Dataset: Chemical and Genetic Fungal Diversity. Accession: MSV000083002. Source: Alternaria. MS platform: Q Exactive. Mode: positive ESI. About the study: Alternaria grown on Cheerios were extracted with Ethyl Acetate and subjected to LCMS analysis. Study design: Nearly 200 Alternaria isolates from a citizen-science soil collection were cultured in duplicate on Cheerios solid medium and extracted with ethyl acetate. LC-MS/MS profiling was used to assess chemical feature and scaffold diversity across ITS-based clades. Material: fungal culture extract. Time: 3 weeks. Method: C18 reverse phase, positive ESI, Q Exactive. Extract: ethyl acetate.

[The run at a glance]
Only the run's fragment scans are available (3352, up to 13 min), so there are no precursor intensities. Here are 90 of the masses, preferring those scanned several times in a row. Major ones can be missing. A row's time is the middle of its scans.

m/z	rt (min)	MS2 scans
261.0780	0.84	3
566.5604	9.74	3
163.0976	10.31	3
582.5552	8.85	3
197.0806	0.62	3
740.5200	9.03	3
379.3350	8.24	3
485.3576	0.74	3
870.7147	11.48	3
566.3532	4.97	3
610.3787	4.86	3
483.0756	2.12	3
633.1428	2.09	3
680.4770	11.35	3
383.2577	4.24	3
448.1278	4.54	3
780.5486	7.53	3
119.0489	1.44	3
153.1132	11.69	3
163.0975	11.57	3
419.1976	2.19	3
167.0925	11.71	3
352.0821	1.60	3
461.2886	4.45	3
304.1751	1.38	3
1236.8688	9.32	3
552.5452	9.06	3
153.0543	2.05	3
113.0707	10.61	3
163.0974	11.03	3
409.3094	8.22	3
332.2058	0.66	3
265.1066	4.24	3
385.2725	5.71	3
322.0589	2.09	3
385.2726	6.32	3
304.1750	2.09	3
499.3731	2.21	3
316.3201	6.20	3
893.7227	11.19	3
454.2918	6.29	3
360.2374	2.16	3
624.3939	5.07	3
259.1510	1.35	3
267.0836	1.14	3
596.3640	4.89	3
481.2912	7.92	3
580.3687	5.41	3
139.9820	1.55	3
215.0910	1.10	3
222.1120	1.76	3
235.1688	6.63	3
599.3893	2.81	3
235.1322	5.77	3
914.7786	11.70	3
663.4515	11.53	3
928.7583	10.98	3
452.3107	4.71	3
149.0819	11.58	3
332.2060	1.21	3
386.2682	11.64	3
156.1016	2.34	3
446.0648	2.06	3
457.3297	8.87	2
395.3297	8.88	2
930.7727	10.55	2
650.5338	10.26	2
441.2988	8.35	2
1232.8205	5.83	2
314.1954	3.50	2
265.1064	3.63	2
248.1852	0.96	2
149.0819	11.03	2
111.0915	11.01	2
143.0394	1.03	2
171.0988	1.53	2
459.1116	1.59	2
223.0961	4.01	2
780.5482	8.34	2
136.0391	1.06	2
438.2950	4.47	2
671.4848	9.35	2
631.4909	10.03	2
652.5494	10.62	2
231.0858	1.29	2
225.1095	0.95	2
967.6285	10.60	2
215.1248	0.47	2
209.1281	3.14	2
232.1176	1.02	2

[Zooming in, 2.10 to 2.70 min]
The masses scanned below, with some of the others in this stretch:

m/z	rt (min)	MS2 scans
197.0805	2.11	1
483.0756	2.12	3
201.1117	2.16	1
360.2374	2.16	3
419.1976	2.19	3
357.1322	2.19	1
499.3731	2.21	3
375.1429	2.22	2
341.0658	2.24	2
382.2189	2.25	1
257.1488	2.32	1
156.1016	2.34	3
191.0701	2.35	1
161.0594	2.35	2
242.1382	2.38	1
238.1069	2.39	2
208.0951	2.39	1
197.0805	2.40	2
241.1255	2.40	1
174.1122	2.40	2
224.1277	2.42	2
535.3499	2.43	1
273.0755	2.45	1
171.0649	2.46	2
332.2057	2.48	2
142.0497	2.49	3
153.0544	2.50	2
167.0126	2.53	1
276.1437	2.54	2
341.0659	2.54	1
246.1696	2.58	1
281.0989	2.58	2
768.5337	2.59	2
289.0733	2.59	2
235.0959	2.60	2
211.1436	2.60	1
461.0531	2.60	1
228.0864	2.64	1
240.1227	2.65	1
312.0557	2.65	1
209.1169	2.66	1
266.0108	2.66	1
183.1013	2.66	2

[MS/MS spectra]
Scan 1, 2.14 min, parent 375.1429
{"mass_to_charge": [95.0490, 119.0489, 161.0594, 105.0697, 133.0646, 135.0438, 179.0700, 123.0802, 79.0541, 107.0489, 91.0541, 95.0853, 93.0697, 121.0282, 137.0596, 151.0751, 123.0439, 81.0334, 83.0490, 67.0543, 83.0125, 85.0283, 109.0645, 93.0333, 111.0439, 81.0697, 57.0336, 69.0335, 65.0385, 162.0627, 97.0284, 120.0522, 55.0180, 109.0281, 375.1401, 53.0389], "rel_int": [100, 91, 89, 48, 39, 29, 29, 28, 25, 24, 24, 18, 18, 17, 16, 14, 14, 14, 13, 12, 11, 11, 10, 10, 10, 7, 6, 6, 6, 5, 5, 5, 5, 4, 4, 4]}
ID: Ion formula probably C20H23O7+.
Assigned peaks: 53.0389 = C4H5+ | 55.0180 = C3H3O+ | 57.0336 = C3H5O+ | 65.0385 = C5H5+ | 67.0543 = C5H7+ | 69.0335 = C4H5O+ | 79.0541 = C6H7+ | 81.0334 = C5H5O+ | 81.0697 = C6H9+ | 83.0125 = C4H3O2+ | 83.0490 = C5H7O+ | 85.0283 = C4H5O2+ | 91.0541 = C7H7+ | 93.0333 = C6H5O+ | 93.0697 = C7H9+ | 95.0490 = C6H7O+ | 95.0853 = C7H11+ | 97.0284 = C5H5O2+ | 105.0697 = C8H9+ | 107.0489 = C7H7O+ | 109.0281 = C6H5O2+ | 109.0645 = C7H9O+ | 111.0439 = C6H7O2+ | 119.0489 = C8H7O+ | 121.0282 = C7H5O2+ | 123.0439 = C7H7O2+ | 123.0802 = C8H11O+ | 133.0646 = C9H9O+ | 135.0438 = C8H7O2+ | 137.0596 = C8H9O2+ | 151.0751 = C9H11O2+ | 161.0594 = C10H9O2+ | 179.0700 = C10H11O3+ (loss of C10H12O4) | 375.1401 = precursor

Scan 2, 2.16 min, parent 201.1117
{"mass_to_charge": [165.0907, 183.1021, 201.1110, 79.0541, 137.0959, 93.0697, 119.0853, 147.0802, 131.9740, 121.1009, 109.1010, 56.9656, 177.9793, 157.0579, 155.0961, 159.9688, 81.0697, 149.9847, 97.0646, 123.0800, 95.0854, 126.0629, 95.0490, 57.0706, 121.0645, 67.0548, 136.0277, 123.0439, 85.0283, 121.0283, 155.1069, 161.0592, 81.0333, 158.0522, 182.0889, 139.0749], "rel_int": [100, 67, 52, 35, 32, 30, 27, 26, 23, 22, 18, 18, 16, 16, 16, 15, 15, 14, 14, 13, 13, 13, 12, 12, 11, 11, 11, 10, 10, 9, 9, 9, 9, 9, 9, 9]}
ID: Likely formula C10H16O4 ([M+H]+, ion C10H17O4+).
Assigned peaks: 57.0706 = C4H9+ (loss of C6H8O4) | 67.0548 = C5H7+ (loss of C5H10O4) | 79.0541 = C6H7+ (loss of C4H10O4) | 81.0333 = C5H5O+ (loss of C5H12O3) | 81.0697 = C6H9+ (loss of C4H8O4) | 85.0283 = C4H5O2+ (loss of C6H12O2) | 93.0697 = C7H9+ (loss of C3H8O4) | 95.0490 = C6H7O+ (loss of C4H10O3) | 95.0854 = C7H11+ (loss of C3H6O4) | 97.0646 = C6H9O+ (loss of C4H8O3) | 109.1010 = C8H13+ (loss of C2H4O4) | 119.0853 = C9H11+ | 121.0283 = C7H5O2+ | 121.0645 = C8H9O+ | 121.1009 = C9H13+ (loss of CH4O4) | 123.0439 = C7H7O2+ | 123.0800 = C8H11O+ (loss of C2H6O3) | 137.0959 = C9H13O+ (loss of CH2O2 + H2O) | 139.0749 = C8H11O2+ (loss of C2H6O2) | 147.0802 = C10H11O+ (loss of 3 H2O) | 155.1069 = C9H15O2+ (loss of CH2O2) | 165.0907 = C10H13O2+ (loss of 2 H2O) | 183.1021 = C10H15O3+ (loss of H2O) | 201.1110 = precursor

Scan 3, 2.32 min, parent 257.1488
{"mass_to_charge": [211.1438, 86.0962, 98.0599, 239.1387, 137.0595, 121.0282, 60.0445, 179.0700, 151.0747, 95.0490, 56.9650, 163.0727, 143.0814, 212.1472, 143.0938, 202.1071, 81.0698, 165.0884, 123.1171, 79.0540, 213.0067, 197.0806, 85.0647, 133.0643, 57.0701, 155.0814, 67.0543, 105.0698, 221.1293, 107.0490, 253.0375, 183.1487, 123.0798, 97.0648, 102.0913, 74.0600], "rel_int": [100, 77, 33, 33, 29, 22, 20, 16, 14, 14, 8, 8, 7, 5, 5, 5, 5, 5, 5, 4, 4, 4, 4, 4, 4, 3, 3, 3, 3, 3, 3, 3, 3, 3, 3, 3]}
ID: Likely formula C12H20N2O4 ([M+H]+, ion C12H21N2O4+). Class: Carboxylic acids and derivatives.
Assigned peaks: 60.0445 = C2H6NO+ (loss of C10H15NO3) | 79.0540 = C6H7+ (loss of C6H14N2O4) | 81.0698 = C6H9+ (loss of C6H12N2O4) | 85.0647 = C5H9O+ (loss of C7H12N2O3) | 86.0962 = C5H12N+ (loss of C7H9NO4) | 95.0490 = C6H7O+ (loss of C6H14N2O3) | 98.0599 = C5H8NO+ (loss of C7H13NO3) | 121.0282 = C7H5O2+ | 123.1171 = C9H15+ (loss of C3H6N2O4) | 133.0643 = C9H9O+ | 137.0595 = C8H9O2+ (loss of C4H12N2O2) | 143.0814 = C6H11N2O2+ (loss of C6H10O2) | 151.0747 = C9H11O2+ (loss of C3H10N2O2) | 179.0700 = C10H11O3+ | 197.0806 = C10H13O4+ (loss of C2H8N2) | 202.1071 = C9H16NO4+ (loss of C3H5N) | 211.1438 = C11H19N2O2+ (loss of CH2O2) | 239.1387 = C12H19N2O3+ (loss of H2O)

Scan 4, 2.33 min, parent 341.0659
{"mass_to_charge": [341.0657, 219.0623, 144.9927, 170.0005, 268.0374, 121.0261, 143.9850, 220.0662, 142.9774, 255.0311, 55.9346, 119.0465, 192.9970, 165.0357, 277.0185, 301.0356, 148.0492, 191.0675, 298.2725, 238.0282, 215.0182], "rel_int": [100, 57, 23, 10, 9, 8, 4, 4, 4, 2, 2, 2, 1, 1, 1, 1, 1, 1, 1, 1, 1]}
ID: Likely formula C13H18O7S ([M+Na]+, ion C13H18NaO7S+).
Assigned peaks: 121.0261 = C5H6NaO2+ | 142.9774 = C3H4NaO3S+ (loss of C10H14O4) | 144.9927 = C3H6NaO3S+ (loss of C10H12O4) | 219.0623 = C10H12NaO4+ (loss of C3H6O3S) | 268.0374 = C10H13NaO5S+• | 341.0657 = precursor

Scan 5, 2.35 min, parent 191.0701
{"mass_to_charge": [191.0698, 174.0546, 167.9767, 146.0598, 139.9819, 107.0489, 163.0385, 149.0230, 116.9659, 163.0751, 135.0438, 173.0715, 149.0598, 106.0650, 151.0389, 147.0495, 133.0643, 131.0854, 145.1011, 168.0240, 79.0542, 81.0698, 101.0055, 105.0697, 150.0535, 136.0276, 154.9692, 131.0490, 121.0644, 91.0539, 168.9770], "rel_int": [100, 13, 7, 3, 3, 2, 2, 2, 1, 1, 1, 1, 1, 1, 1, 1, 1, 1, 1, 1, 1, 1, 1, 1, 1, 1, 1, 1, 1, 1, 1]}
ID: The ion is C11H11O3+. A better scan would help confirm this.

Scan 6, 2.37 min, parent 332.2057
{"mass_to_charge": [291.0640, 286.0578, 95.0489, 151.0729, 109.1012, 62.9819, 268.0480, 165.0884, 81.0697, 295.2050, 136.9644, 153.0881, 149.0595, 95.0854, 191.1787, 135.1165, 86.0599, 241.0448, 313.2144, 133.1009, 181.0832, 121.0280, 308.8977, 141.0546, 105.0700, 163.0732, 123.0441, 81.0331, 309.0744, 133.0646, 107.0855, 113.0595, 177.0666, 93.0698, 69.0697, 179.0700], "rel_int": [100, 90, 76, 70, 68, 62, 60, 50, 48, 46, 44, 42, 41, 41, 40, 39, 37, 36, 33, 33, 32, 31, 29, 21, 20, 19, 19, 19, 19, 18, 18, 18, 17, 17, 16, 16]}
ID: Ion formula probably C16H30NO6+. A better scan would help confirm this.

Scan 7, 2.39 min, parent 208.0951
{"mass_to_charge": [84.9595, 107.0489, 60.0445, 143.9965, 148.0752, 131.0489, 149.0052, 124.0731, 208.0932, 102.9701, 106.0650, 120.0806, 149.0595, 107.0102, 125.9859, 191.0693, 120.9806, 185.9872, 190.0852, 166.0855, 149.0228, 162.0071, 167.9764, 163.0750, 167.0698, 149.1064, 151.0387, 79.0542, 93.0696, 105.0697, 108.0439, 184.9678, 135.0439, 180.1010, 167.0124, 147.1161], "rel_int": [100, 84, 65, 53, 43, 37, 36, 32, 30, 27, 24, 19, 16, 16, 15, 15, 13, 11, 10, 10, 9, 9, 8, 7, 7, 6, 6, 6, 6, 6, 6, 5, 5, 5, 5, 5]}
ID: Precursor loses NH3 to 191.0693, H2O to 190.0852, C2H2O to 166.0855, C2H4O2 to 148.0752. Fragments with one fitting formula: 120.0806 C8H10N+, 108.0439 C6H6NO+, 107.0489 C7H7O+, 106.0650 C7H8N+, 105.0697 C8H9+, 93.0696 C7H9+, 79.0542 C6H7+, 60.0445 C2H6NO+. Often a marker: 120.0806 (phenylalanine immonium); isomers are possible.

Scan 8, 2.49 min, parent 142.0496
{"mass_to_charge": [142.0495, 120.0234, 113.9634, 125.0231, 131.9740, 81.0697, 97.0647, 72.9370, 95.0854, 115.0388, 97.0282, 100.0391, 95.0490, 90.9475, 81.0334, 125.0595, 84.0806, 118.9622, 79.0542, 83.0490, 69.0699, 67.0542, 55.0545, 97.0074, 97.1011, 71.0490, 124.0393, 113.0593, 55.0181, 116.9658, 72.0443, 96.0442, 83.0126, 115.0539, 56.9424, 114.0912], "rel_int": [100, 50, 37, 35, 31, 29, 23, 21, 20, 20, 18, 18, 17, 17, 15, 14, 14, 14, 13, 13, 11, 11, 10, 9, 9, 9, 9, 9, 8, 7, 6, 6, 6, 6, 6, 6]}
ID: The ion is C6H8NO3+. A better scan would help confirm this.

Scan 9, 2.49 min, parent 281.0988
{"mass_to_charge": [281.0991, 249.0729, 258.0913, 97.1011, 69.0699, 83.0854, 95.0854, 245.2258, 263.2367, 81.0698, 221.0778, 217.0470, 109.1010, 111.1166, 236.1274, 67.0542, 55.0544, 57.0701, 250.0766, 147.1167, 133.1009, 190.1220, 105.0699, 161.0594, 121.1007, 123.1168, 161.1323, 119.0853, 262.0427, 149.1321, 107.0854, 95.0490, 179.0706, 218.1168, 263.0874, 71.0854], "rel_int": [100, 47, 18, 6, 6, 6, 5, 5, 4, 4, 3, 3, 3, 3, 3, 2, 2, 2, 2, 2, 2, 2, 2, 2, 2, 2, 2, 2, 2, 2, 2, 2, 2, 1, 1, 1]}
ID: Likely formula C12H18O6 ([M+Na]+, ion C12H18NaO6+).
Assigned peaks: 55.0544 = C4H7+ | 57.0701 = C4H9+ | 67.0542 = C5H7+ | 69.0699 = C5H9+ | 81.0698 = C6H9+ | 83.0854 = C6H11+ (loss of C6H7NaO6) | 95.0854 = C7H11+ (loss of C5H7NaO6) | 97.1011 = C7H13+ (loss of C5H5NaO6) | 105.0699 = C8H9+ (loss of C4H9NaO6) | 109.1010 = C8H13+ (loss of C4H5NaO6) | 111.1166 = C8H15+ (loss of C4H3NaO6) | 121.1007 = C9H13+ (loss of C3H5NaO6) | 133.1009 = C10H13+ (loss of C2H5NaO6) | 161.0594 = C10H9O2+ | 221.0778 = C10H14NaO4+ (loss of C2H4O2) | 249.0729 = C11H14NaO5+ (loss of CH4O) | 281.0991 = precursor

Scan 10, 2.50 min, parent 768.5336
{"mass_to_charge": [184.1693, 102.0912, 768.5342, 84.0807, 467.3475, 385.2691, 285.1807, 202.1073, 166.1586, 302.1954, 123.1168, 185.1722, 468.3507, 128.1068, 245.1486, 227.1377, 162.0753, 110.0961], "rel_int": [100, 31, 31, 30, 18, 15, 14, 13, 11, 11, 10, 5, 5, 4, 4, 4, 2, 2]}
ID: Fragments with one fitting formula: 166.1586 C11H20N+, 123.1168 C9H15+, 102.0912 C5H12NO+, 84.0807 C5H10N+. Often a marker: 84.0807 (lysine or pipecolate immonium); isomers are possible.

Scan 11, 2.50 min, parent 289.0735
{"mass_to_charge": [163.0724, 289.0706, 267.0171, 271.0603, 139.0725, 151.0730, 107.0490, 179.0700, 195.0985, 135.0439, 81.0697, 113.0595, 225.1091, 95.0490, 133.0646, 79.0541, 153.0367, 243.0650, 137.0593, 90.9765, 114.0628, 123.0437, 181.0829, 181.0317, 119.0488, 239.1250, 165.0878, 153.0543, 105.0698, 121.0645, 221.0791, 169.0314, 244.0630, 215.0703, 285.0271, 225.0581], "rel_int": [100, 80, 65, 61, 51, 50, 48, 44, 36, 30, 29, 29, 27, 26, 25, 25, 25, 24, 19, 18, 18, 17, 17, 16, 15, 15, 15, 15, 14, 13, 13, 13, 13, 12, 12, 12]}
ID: Precursor loses CH2O2 + H2O to 225.0581. Fragments with one fitting formula: 153.0543 C8H9O3+, 123.0437 C7H7O2+, 121.0645 C8H9O+, 113.0595 C6H9O2+, 107.0490 C7H7O+, 105.0698 C8H9+, 95.0490 C6H7O+, 81.0697 C6H9+, 79.0541 C6H7+.

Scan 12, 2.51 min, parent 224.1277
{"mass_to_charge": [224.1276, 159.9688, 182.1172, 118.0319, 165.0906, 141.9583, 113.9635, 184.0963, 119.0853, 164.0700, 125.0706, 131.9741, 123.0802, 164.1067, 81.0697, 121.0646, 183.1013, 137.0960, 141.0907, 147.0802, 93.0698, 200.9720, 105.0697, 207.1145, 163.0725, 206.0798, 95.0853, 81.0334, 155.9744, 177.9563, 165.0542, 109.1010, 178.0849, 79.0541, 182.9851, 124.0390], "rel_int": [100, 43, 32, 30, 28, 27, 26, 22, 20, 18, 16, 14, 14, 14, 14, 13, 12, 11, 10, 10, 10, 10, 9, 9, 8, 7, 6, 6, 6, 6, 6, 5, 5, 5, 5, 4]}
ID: The ion is C12H18NO3+. A better scan would help confirm this.
Assigned peaks: 79.0541 = C6H7+ (loss of C6H11NO3) | 81.0334 = C5H5O+ (loss of C7H13NO2) | 81.0697 = C6H9+ (loss of C6H9NO3) | 93.0698 = C7H9+ (loss of C5H9NO3) | 95.0853 = C7H11+ (loss of C5H7NO3) | 105.0697 = C8H9+ (loss of C4H9NO3) | 109.1010 = C8H13+ (loss of C4H5NO3) | 119.0853 = C9H11+ (loss of C3H7NO3) | 121.0646 = C8H9O+ (loss of C4H9NO2) | 123.0802 = C8H11O+ (loss of C4H7NO2) | 124.0390 = C6H6NO2+ (loss of C6H12O) | 137.0960 = C9H13O+ (loss of C3H5NO2) | 141.0907 = C8H13O2+ (loss of C4H5NO) | 147.0802 = C10H11O+ (loss of C2H7NO2) | 164.0700 = C9H10NO2+ (loss of C3H8O) | 164.1067 = C10H14NO+ (loss of C2H4O2) | 165.0542 = C9H9O3+ (loss of C3H9N) | 165.0906 = C10H13O2+ (loss of C2H5NO) | 178.0849 = C10H12NO2+ (loss of C2H6O) | 182.1172 = C10H16NO2+ (loss of C2H2O) | 183.1013 = C10H15O3+ (loss of C2H3N) | 184.0963 = C9H14NO3+ (loss of C3H4) | 224.1276 = precursor

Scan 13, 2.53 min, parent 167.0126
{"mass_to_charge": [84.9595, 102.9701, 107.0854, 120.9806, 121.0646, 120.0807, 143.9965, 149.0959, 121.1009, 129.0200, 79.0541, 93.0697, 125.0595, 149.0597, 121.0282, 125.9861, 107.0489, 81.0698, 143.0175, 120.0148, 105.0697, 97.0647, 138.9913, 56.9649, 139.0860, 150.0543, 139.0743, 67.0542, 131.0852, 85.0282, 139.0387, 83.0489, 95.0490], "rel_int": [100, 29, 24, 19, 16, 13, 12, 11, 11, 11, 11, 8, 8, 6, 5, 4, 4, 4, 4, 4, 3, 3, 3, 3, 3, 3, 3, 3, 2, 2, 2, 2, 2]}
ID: Likely inorganic or metal-containing ion. A better scan would help confirm this.

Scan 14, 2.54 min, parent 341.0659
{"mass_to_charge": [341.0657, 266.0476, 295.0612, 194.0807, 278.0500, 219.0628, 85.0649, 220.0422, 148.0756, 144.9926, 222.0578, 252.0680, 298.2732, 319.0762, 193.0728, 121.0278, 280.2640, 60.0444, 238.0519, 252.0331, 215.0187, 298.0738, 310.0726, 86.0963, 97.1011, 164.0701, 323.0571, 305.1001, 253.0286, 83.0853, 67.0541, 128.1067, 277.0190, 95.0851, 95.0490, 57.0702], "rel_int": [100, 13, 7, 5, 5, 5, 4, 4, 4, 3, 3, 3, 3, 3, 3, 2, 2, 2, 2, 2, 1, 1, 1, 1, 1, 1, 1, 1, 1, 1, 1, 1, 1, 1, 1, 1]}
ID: The ion is C13H18NaO7S+. A better scan would help confirm this.

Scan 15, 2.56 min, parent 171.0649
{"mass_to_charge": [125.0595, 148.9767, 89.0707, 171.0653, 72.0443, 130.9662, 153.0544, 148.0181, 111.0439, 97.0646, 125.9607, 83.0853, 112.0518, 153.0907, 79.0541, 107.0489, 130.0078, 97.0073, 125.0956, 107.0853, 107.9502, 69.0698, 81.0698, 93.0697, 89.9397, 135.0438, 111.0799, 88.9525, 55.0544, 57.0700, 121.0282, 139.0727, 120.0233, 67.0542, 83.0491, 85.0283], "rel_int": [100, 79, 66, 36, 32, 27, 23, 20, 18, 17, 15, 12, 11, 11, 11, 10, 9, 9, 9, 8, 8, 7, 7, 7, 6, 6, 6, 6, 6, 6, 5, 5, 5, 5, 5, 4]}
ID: Likely formula C8H10O4 ([M+H]+, ion C8H11O4+).

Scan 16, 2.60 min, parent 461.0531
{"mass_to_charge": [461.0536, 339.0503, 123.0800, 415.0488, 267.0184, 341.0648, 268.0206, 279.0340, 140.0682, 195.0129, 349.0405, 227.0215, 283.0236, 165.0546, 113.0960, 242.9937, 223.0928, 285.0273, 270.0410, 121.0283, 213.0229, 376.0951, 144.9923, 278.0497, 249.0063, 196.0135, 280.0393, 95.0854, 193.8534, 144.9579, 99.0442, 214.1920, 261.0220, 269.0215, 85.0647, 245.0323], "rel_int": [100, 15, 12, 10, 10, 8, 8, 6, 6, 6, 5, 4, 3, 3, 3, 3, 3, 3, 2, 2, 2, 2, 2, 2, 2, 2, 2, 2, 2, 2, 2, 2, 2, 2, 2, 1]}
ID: Precursor loses CH2O2 to 415.0488. Fragments with one fitting formula: 123.0800 C8H11O+, 113.0960 C7H13O+, 99.0442 C5H7O2+, 95.0854 C7H11+, 85.0647 C5H9O+.

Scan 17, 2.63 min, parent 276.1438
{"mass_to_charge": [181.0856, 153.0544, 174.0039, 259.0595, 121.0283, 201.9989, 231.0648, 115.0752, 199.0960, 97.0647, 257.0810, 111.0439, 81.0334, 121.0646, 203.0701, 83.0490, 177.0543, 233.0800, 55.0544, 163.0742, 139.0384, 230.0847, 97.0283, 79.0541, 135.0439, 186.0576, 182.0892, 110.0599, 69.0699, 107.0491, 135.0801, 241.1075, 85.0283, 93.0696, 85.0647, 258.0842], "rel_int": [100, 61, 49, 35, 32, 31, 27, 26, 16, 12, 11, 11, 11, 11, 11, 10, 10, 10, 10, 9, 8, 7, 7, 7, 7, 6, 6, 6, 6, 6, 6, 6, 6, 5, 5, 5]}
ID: Elutes with scan 9, and together they fit one molecule, C12H18O6, as [M+Na]+ there and [M+NH4]+ here. That would make the ion C12H22NO6+.

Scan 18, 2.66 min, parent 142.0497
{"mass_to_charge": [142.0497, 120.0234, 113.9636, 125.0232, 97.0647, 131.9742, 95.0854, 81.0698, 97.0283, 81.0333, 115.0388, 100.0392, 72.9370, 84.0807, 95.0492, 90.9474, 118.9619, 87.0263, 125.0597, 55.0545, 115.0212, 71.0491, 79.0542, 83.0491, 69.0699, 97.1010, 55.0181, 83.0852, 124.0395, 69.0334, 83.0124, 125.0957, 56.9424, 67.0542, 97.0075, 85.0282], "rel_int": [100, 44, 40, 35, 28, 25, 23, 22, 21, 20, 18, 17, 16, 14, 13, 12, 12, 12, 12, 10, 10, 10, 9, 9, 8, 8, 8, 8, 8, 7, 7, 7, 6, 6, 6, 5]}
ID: The ion is C6H8NO3+. A better scan would help confirm this.

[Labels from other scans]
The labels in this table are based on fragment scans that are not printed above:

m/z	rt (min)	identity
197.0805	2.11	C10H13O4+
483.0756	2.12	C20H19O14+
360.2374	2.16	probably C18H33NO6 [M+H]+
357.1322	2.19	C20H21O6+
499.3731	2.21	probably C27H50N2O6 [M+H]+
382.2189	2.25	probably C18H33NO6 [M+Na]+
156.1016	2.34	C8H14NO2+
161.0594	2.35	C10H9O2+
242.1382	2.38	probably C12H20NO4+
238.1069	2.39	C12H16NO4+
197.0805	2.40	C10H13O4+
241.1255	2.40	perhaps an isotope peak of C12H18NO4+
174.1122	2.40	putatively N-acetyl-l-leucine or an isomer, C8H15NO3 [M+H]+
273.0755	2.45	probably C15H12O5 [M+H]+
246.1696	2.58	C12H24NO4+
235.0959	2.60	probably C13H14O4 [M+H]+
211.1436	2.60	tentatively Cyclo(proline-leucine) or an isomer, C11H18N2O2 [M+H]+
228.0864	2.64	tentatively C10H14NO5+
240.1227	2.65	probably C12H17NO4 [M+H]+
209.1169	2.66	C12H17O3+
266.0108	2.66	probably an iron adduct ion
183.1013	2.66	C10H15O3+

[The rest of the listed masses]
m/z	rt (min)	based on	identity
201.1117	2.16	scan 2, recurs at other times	probably C10H16O4 [M+H]+ (perhaps background, or a peak's tail)
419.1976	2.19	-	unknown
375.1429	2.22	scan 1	tentatively C20H23O7+
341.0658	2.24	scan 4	probably C13H18O7S [M+Na]+
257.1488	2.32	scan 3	probably C12H20N2O4 [M+H]+
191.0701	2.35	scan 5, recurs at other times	probably C11H11O3+ (perhaps background, or a peak's tail)
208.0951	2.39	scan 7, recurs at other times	unknown (perhaps background, or a peak's tail)
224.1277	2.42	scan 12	probably C12H18NO3+
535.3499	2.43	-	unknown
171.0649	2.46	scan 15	probably C8H10O4 [M+H]+
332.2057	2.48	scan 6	tentatively C16H30NO6+
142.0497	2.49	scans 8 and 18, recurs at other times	probably C6H8NO3+ (perhaps background, or a peak's tail)
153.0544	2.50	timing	probably [M+H-H2O]+ of the molecule that gives 171.0649 (C8H10O4)
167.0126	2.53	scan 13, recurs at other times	probably an inorganic or metal-containing ion (perhaps background, or a peak's tail)
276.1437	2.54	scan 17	probably C12H18O6 [M+NH4]+ (the spectrum may be mixed)
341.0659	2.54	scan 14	probably C13H18NaO7S+
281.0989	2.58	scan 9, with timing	probably [M+Na]+ of the molecule that gives 276.1437 (C12H18O6)
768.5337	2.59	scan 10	unknown
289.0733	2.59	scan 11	unknown
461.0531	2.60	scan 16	unknown
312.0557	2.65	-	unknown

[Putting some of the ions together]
- At 2.46 min, 2 masses probably come from one molecule, C8H10O4: 171.0649 [M+H]+ and 153.0544 [M+H-H2O]+.
- At 2.54 min, 2 masses probably come from one molecule, C12H18O6: 276.1437 [M+NH4]+ and 281.0989 [M+Na]+.